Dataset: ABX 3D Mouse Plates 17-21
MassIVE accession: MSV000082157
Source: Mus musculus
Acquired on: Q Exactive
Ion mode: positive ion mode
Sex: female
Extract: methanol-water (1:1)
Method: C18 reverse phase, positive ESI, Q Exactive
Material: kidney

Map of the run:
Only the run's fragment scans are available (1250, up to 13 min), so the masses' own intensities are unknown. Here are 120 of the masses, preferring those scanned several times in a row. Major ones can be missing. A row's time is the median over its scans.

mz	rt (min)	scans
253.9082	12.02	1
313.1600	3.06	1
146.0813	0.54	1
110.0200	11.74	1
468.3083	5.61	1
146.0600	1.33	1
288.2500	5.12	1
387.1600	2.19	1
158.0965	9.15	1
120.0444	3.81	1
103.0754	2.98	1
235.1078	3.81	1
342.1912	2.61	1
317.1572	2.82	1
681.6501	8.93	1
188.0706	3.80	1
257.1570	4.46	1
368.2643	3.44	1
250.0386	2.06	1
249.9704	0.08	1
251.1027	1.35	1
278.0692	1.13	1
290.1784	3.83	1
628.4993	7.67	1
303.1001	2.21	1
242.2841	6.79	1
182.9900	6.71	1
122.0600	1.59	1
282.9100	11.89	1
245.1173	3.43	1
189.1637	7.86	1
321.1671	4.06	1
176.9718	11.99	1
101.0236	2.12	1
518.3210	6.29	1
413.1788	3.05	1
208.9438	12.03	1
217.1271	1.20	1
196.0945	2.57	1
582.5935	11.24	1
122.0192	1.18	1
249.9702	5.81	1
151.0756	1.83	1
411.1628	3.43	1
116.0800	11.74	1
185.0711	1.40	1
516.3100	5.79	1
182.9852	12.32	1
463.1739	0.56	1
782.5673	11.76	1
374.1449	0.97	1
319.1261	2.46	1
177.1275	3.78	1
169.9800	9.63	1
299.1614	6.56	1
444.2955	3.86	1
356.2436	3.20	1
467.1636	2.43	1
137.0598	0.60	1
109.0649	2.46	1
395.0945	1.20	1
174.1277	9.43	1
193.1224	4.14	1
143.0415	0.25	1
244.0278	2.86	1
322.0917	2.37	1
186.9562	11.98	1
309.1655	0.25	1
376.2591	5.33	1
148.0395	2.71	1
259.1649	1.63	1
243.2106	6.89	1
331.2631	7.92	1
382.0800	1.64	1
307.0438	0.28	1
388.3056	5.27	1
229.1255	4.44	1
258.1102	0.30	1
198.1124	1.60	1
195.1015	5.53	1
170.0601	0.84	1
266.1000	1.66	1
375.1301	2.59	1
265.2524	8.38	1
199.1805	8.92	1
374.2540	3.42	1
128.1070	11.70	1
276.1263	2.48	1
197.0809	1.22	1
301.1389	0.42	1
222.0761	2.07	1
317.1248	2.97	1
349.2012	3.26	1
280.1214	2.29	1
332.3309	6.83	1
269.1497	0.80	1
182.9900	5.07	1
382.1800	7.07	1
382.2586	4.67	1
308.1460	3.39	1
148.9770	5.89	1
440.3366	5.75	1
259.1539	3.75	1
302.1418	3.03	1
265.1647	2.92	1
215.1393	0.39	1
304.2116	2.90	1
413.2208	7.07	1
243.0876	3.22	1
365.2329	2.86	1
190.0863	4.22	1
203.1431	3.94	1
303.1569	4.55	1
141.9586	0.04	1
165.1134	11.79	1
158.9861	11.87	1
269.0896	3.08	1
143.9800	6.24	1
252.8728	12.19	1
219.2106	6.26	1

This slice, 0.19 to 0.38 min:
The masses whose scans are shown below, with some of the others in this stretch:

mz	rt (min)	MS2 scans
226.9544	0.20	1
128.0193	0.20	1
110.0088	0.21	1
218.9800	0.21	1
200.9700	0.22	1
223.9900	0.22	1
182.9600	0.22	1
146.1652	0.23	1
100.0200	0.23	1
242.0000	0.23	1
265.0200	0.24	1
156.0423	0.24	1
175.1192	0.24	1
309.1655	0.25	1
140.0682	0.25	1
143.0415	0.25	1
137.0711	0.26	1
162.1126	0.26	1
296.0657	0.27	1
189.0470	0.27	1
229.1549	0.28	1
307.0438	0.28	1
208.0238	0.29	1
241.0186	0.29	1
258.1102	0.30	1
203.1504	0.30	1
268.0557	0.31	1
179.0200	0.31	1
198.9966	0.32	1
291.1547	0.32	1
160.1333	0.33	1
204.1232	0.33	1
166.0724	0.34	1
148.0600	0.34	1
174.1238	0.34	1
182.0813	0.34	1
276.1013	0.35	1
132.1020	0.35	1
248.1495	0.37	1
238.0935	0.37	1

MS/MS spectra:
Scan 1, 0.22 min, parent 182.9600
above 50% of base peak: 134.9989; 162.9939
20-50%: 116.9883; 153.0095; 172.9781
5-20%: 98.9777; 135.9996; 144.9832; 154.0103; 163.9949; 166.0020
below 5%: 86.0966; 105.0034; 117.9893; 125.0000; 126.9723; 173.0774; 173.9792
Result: Probably not a sample metabolite as such: calcium adduct ion, CaC6H2NO2Na+. (p = 0.59)

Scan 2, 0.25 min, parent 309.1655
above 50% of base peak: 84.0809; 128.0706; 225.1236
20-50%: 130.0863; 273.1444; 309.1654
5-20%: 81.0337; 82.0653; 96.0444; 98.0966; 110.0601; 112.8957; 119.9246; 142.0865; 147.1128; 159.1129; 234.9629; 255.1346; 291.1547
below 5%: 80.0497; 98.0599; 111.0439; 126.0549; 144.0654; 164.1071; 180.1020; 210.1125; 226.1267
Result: Level 2: fructosyl-lysine | C12H24N2O7 | [M+H]+ | NC(CCCCNCC(=O)C(O)C(O)C(O)CO)C(=O)O. Belongs to Organic acids and derivatives > Carboxylic acids and derivatives.
Fragment ions: m/z 80.0497 C5H6N+ | m/z 81.0337 C5H5O+ | m/z 82.0653 C5H8N+ | m/z 84.0809 C5H10N+ | m/z 96.0444 C5H6NO+ | m/z 98.0599 C5H8NO+ | m/z 98.0966 C6H12N+ | m/z 110.0601 C6H8NO+ | m/z 111.0439 C6H7O2+ | m/z 126.0549 C6H8NO2+ | m/z 128.0706 C6H10NO2+ | m/z 130.0863 C6H12NO2+ (piece *CCCCC(N)C(=O)O) | m/z 144.0654 C6H10NO3+ | m/z 147.1128 C6H15N2O2+ (piece *NCCCCC(N)C(=O)O) | m/z 159.1129 C7H15N2O2+ (piece *CNCCCCC(N)C(=O)O) | m/z 164.1071 C10H14NO+ | m/z 180.1020 C10H14NO2+ | m/z 225.1236 C11H17N2O3+ | m/z 255.1346 C12H19N2O4+ | m/z 273.1444 C12H21N2O5+ | m/z 291.1547 C12H23N2O6+ | m/z 309.1654 C12H25N2O7+ precursor

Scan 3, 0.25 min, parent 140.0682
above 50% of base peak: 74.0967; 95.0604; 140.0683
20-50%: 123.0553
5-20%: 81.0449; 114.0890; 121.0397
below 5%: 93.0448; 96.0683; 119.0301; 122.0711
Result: Ion formula probably C5H11NNaO2+. May be an in-source fragment. Much of the strong signal is not assigned to this ion.

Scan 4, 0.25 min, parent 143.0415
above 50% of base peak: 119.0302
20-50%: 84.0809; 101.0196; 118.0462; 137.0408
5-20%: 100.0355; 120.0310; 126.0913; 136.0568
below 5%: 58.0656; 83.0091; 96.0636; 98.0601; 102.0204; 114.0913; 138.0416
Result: No confident match or formula.

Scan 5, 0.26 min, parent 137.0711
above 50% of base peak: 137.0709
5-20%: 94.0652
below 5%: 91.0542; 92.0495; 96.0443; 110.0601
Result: The ion is C7H9N2O+. (p = 1.00). Class: Pyridines and derivatives.
Fragment ions: m/z 92.0495 C6H6N+ | m/z 94.0652 C6H8N+ | m/z 96.0443 C5H6NO+ | m/z 110.0601 C6H8NO+ | m/z 137.0709 C7H9N2O+ precursor

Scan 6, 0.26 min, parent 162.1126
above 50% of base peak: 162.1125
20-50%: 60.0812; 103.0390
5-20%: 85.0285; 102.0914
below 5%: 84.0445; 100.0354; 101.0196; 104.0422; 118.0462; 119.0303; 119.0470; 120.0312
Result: The ion is C7H16NO3+. (p = 1.00).
Fragment ions: m/z 60.0812 C3H10N+ | m/z 85.0285 C4H5O2+ | m/z 102.0914 C5H12NO+ | m/z 103.0390 C4H7O3+ | m/z 162.1125 C7H16NO3+ precursor

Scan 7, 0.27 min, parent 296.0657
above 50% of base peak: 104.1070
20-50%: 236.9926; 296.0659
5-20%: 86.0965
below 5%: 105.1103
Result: C8H20NO6P, seen as [M+K]+; assigned to Glycero-3-phosphocholine, C[N+](C)(C)CCOP(=O)([O-])OCC(O)CO. (p = 0.95). Class: Glycerophospholipids.
Fragment ions: m/z 86.0965 C5H12N+ | m/z 104.1070 C5H14NO+ choline | m/z 236.9926 C5H11KO6P+ (piece *CCOP(=O)([O-])OCC(O)CO) | m/z 296.0659 C8H20KNO6P+ precursor
Chance of each structure for C8H20NO6P [M+K]+: 0.95 Glycero-3-phosphocholine, C[N+](C)(C)CCOP(=O)([O-])OCC(O)CO | 0.05 none of these

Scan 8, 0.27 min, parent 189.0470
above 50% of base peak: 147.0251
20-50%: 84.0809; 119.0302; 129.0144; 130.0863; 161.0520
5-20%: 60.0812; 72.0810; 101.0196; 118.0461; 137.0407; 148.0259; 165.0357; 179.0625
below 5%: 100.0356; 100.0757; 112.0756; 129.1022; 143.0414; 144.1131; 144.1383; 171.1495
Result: Mass differences fit CO to 161.0520.

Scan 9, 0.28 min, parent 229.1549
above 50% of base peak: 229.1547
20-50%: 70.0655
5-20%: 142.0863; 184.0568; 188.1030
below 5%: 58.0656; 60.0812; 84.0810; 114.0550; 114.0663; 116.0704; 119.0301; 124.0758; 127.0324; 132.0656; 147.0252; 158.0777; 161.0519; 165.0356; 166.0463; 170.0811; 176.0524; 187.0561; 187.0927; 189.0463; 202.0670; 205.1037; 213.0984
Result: The ion is C11H21N2O3+. (p = 0.99).
Fragment ions: m/z 58.0656 C3H8N+ | m/z 60.0812 C3H10N+ | m/z 70.0655 C4H8N+ | m/z 84.0810 C5H10N+ | m/z 114.0550 C5H8NO2+ | m/z 116.0704 C5H10NO2+ | m/z 124.0758 C7H10NO+ | m/z 132.0656 C5H10NO3+ | m/z 142.0863 C7H12NO2+ | m/z 170.0811 C8H12NO3+ | m/z 229.1547 C11H21N2O3+ precursor

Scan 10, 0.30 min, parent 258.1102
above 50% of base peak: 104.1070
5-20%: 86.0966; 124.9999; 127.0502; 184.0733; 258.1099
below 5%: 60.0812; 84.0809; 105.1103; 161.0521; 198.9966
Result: Comes out with scan 7, and together they fit one molecule, C8H20NO6P, as [M+K]+ there and [M+H]+ here. Without that clue: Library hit: Glycero-3-phosphocholine; C8H21NO6P; [M]+; C[N+](C)(C)CCOP(=O)(O)OCC(O)CO. Class: Lipids and lipid-like molecules > Glycerophospholipids.
Fragment ions: m/z 60.0812 C3H10N+ | m/z 86.0966 C5H12N+ | m/z 104.1070 C5H14NO+ | m/z 124.9999 C2H6O4P+ | m/z 184.0733 C5H15NO4P+ | m/z 258.1099 C8H21NO6P+ precursor

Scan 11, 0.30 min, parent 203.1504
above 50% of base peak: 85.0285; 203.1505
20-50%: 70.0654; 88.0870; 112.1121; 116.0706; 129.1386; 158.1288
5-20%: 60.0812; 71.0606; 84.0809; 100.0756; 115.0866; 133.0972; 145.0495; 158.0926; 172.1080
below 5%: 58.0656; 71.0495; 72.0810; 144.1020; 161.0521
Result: C8H19N4O2+; most likely C8H18N4O2 as [M+H]+. No structure assigned. (p = 0.83). Class: Carboxylic acids and derivatives.
Fragment ions: m/z 60.0812 C3H10N+ | m/z 70.0654 C4H8N+ | m/z 71.0606 C3H7N2+ | m/z 72.0810 C4H10N+ | m/z 84.0809 C5H10N+ | m/z 85.0285 C4H5O2+ | m/z 88.0870 C3H10N3+ | m/z 100.0756 C5H10NO+ | m/z 112.1121 C7H14N+ | m/z 115.0866 C5H11N2O+ | m/z 116.0706 C5H10NO2+ | m/z 129.1386 C7H17N2+ | m/z 133.0972 C5H13N2O2+ | m/z 158.0926 C6H12N3O2+ | m/z 158.1288 C7H16N3O+ | m/z 172.1080 C7H14N3O2+ | m/z 203.1505 C8H19N4O2+ precursor
Chance of each structure for C8H18N4O2 [M+H]+: 0.24 Symmetric dimethylarginine, CN=C(NC)NCCCC(N)C(=O)O | 0.76 none of these

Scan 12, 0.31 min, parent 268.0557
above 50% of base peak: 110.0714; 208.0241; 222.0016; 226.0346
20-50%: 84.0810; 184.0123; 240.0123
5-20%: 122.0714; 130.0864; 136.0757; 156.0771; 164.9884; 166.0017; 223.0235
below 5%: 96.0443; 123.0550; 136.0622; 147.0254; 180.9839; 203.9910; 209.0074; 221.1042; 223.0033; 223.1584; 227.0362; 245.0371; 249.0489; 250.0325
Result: Fragments with one fitting formula: 122.0714 C6H8N3+, 110.0714 C5H8N3+. Often a marker: 110.0714 (histidine immonium); isomers are possible.

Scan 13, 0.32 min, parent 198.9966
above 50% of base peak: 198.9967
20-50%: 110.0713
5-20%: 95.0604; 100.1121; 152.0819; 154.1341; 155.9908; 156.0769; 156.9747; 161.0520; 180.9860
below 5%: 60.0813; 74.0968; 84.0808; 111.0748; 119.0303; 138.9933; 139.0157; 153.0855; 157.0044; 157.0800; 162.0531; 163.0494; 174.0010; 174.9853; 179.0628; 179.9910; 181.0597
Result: Mass differences fit H2O to 180.9860, HNCO to 155.9908.

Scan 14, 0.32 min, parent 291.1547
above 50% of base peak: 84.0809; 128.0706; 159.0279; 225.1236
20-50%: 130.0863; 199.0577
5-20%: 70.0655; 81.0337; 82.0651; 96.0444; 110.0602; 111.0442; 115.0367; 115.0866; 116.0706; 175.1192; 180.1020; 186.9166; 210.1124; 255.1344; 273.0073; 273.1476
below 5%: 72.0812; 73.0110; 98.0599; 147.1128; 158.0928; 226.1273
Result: Appears at about the same time as scan 2, and together they fit one molecule, C12H24N2O7, as [M+H]+ there and [M+H-H2O]+ here. So this ion is probably C12H23N2O6+.
Fragment ions: m/z 70.0655 C4H8N+ | m/z 72.0812 C4H10N+ | m/z 81.0337 C5H5O+ | m/z 82.0651 C5H8N+ | m/z 84.0809 C5H10N+ | m/z 96.0444 C5H6NO+ | m/z 98.0599 C5H8NO+ | m/z 110.0602 C6H8NO+ | m/z 111.0442 C6H7O2+ | m/z 115.0866 C5H11N2O+ | m/z 116.0706 C5H10NO2+ | m/z 128.0706 C6H10NO2+ | m/z 130.0863 C6H12NO2+ | m/z 147.1128 C6H15N2O2+ | m/z 159.0279 C6H7O5+ | m/z 180.1020 C10H14NO2+ | m/z 210.1124 C11H16NO3+ | m/z 225.1236 C11H17N2O3+ | m/z 255.1344 C12H19N2O4+

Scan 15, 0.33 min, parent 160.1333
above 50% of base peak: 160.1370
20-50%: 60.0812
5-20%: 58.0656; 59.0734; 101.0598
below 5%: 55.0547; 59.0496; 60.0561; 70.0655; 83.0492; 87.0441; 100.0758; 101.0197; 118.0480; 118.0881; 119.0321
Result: Formula C8H17NO2, ion [M+H]+. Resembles Valine betaine (C(C(=O)[O-])(C(C)C)[N+](C)(C)C) but not peak for peak; possibly an isomer. Compound class: Organic acids and derivatives > Carboxylic acids and derivatives.
Fragment ions: m/z 55.0547 C4H7+ | m/z 58.0656 C3H8N+ | m/z 59.0496 C3H7O+ | m/z 60.0812 C3H10N+ | m/z 101.0598 C5H9O2+

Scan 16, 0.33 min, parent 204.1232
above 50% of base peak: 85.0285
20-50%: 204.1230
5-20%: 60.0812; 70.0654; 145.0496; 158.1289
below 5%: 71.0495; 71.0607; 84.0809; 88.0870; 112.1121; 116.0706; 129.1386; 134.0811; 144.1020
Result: The ion is C9H18NO4+. (p = 1.00).
Fragment ions: m/z 60.0812 C3H10N+ | m/z 70.0654 C4H8N+ | m/z 71.0495 C4H7O+ | m/z 85.0285 C4H5O2+ | m/z 116.0706 C5H10NO2+ | m/z 134.0811 C5H12NO3+ | m/z 145.0496 C6H9O4+ | m/z 204.1230 C9H18NO4+ precursor

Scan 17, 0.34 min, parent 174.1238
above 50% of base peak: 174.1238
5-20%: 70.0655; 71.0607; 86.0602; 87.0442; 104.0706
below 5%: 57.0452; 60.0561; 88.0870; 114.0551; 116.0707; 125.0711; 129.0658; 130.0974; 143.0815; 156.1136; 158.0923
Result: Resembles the [M+H]+ spectrum of Symmetric dimethylarginine (CN=C(NC)NCCCC(N)C(=O)O, m/z 203.1503); the precursor differs by -CH3N. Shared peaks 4, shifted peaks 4. So [M+H]+ of C7H15N3O2. Treat the relationship as a lead only.
Fragment ions: m/z 57.0452 C2H5N2+ | m/z 70.0655 C4H8N+ | m/z 71.0607 C3H7N2+ | m/z 86.0602 C4H8NO+ | m/z 87.0442 C4H7O2+ | m/z 88.0870 C3H10N3+ | m/z 104.0706 C4H10NO2+ | m/z 116.0707 C5H10NO2+ | m/z 143.0815 C6H11N2O2+ | m/z 174.1238 C7H16N3O2+ precursor

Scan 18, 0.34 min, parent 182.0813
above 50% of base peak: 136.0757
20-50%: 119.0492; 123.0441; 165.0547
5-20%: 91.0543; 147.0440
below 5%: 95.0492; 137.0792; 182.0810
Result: Level 2: Tyrosine | C9H11NO3 | [M+H]+ | NC(Cc1ccc(O)cc1)C(=O)O. Compound class: Carboxylic acids and derivatives.
Fragment ions: m/z 91.0543 C7H7+ | m/z 95.0492 C6H7O+ | m/z 119.0492 C8H7O+ | m/z 123.0441 C7H7O2+ | m/z 136.0757 C8H10NO+ | m/z 147.0440 C9H7O2+ | m/z 165.0547 C9H9O3+ | m/z 182.0810 C9H12NO3+ precursor

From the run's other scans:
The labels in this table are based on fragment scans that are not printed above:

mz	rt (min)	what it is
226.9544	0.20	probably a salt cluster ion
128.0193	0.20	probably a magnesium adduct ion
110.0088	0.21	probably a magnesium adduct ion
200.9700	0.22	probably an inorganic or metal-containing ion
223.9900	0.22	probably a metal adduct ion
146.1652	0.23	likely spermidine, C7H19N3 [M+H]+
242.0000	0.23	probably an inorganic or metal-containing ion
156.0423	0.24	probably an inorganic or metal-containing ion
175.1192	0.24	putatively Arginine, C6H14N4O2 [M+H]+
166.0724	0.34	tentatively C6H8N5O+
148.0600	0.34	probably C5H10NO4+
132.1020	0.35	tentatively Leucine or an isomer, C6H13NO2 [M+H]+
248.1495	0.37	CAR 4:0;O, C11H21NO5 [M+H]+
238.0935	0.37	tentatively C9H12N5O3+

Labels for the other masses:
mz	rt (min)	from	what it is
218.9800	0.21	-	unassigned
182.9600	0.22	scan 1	probably a calcium adduct ion
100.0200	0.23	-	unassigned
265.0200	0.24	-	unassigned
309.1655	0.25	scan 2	putatively fructosyl-lysine, C12H24N2O7 [M+H]+
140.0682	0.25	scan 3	tentatively C5H11NNaO2+ (the spectrum may be mixed)
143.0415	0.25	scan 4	unassigned
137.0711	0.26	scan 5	C7H9N2O+
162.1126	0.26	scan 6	C7H16NO3+
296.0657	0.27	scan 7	Glycero-3-phosphocholine, C8H20NO6P [M+K]+
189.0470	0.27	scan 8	unassigned
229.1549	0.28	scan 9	C11H21N2O3+
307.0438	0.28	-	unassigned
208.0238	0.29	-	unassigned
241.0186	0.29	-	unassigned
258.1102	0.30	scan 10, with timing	putatively Glycero-3-phosphocholine, C8H21NO6P [M]+, though it may just be [M+H]+ of the molecule that gives 296.0657 (Glycero-3-phosphocholine)
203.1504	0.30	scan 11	probably C8H18N4O2 [M+H]+
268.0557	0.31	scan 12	unassigned
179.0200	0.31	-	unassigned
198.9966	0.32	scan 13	unassigned
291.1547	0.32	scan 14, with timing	probably [M+H-H2O]+ of the molecule that gives 309.1655 (putatively fructosyl-lysine)
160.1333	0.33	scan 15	tentatively Valine betaine or an isomer, C8H17NO2 [M+H]+
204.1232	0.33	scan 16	C9H18NO4+
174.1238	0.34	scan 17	probably C7H15N3O2 [M+H]+
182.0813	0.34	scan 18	putatively Tyrosine, C9H11NO3 [M+H]+
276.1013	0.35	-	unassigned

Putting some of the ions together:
- At 0.25 min, 2 masses probably come from one molecule, putatively fructosyl-lysine (C12H24N2O7): 309.1655 [M+H]+ and 291.1547 [M+H-H2O]+.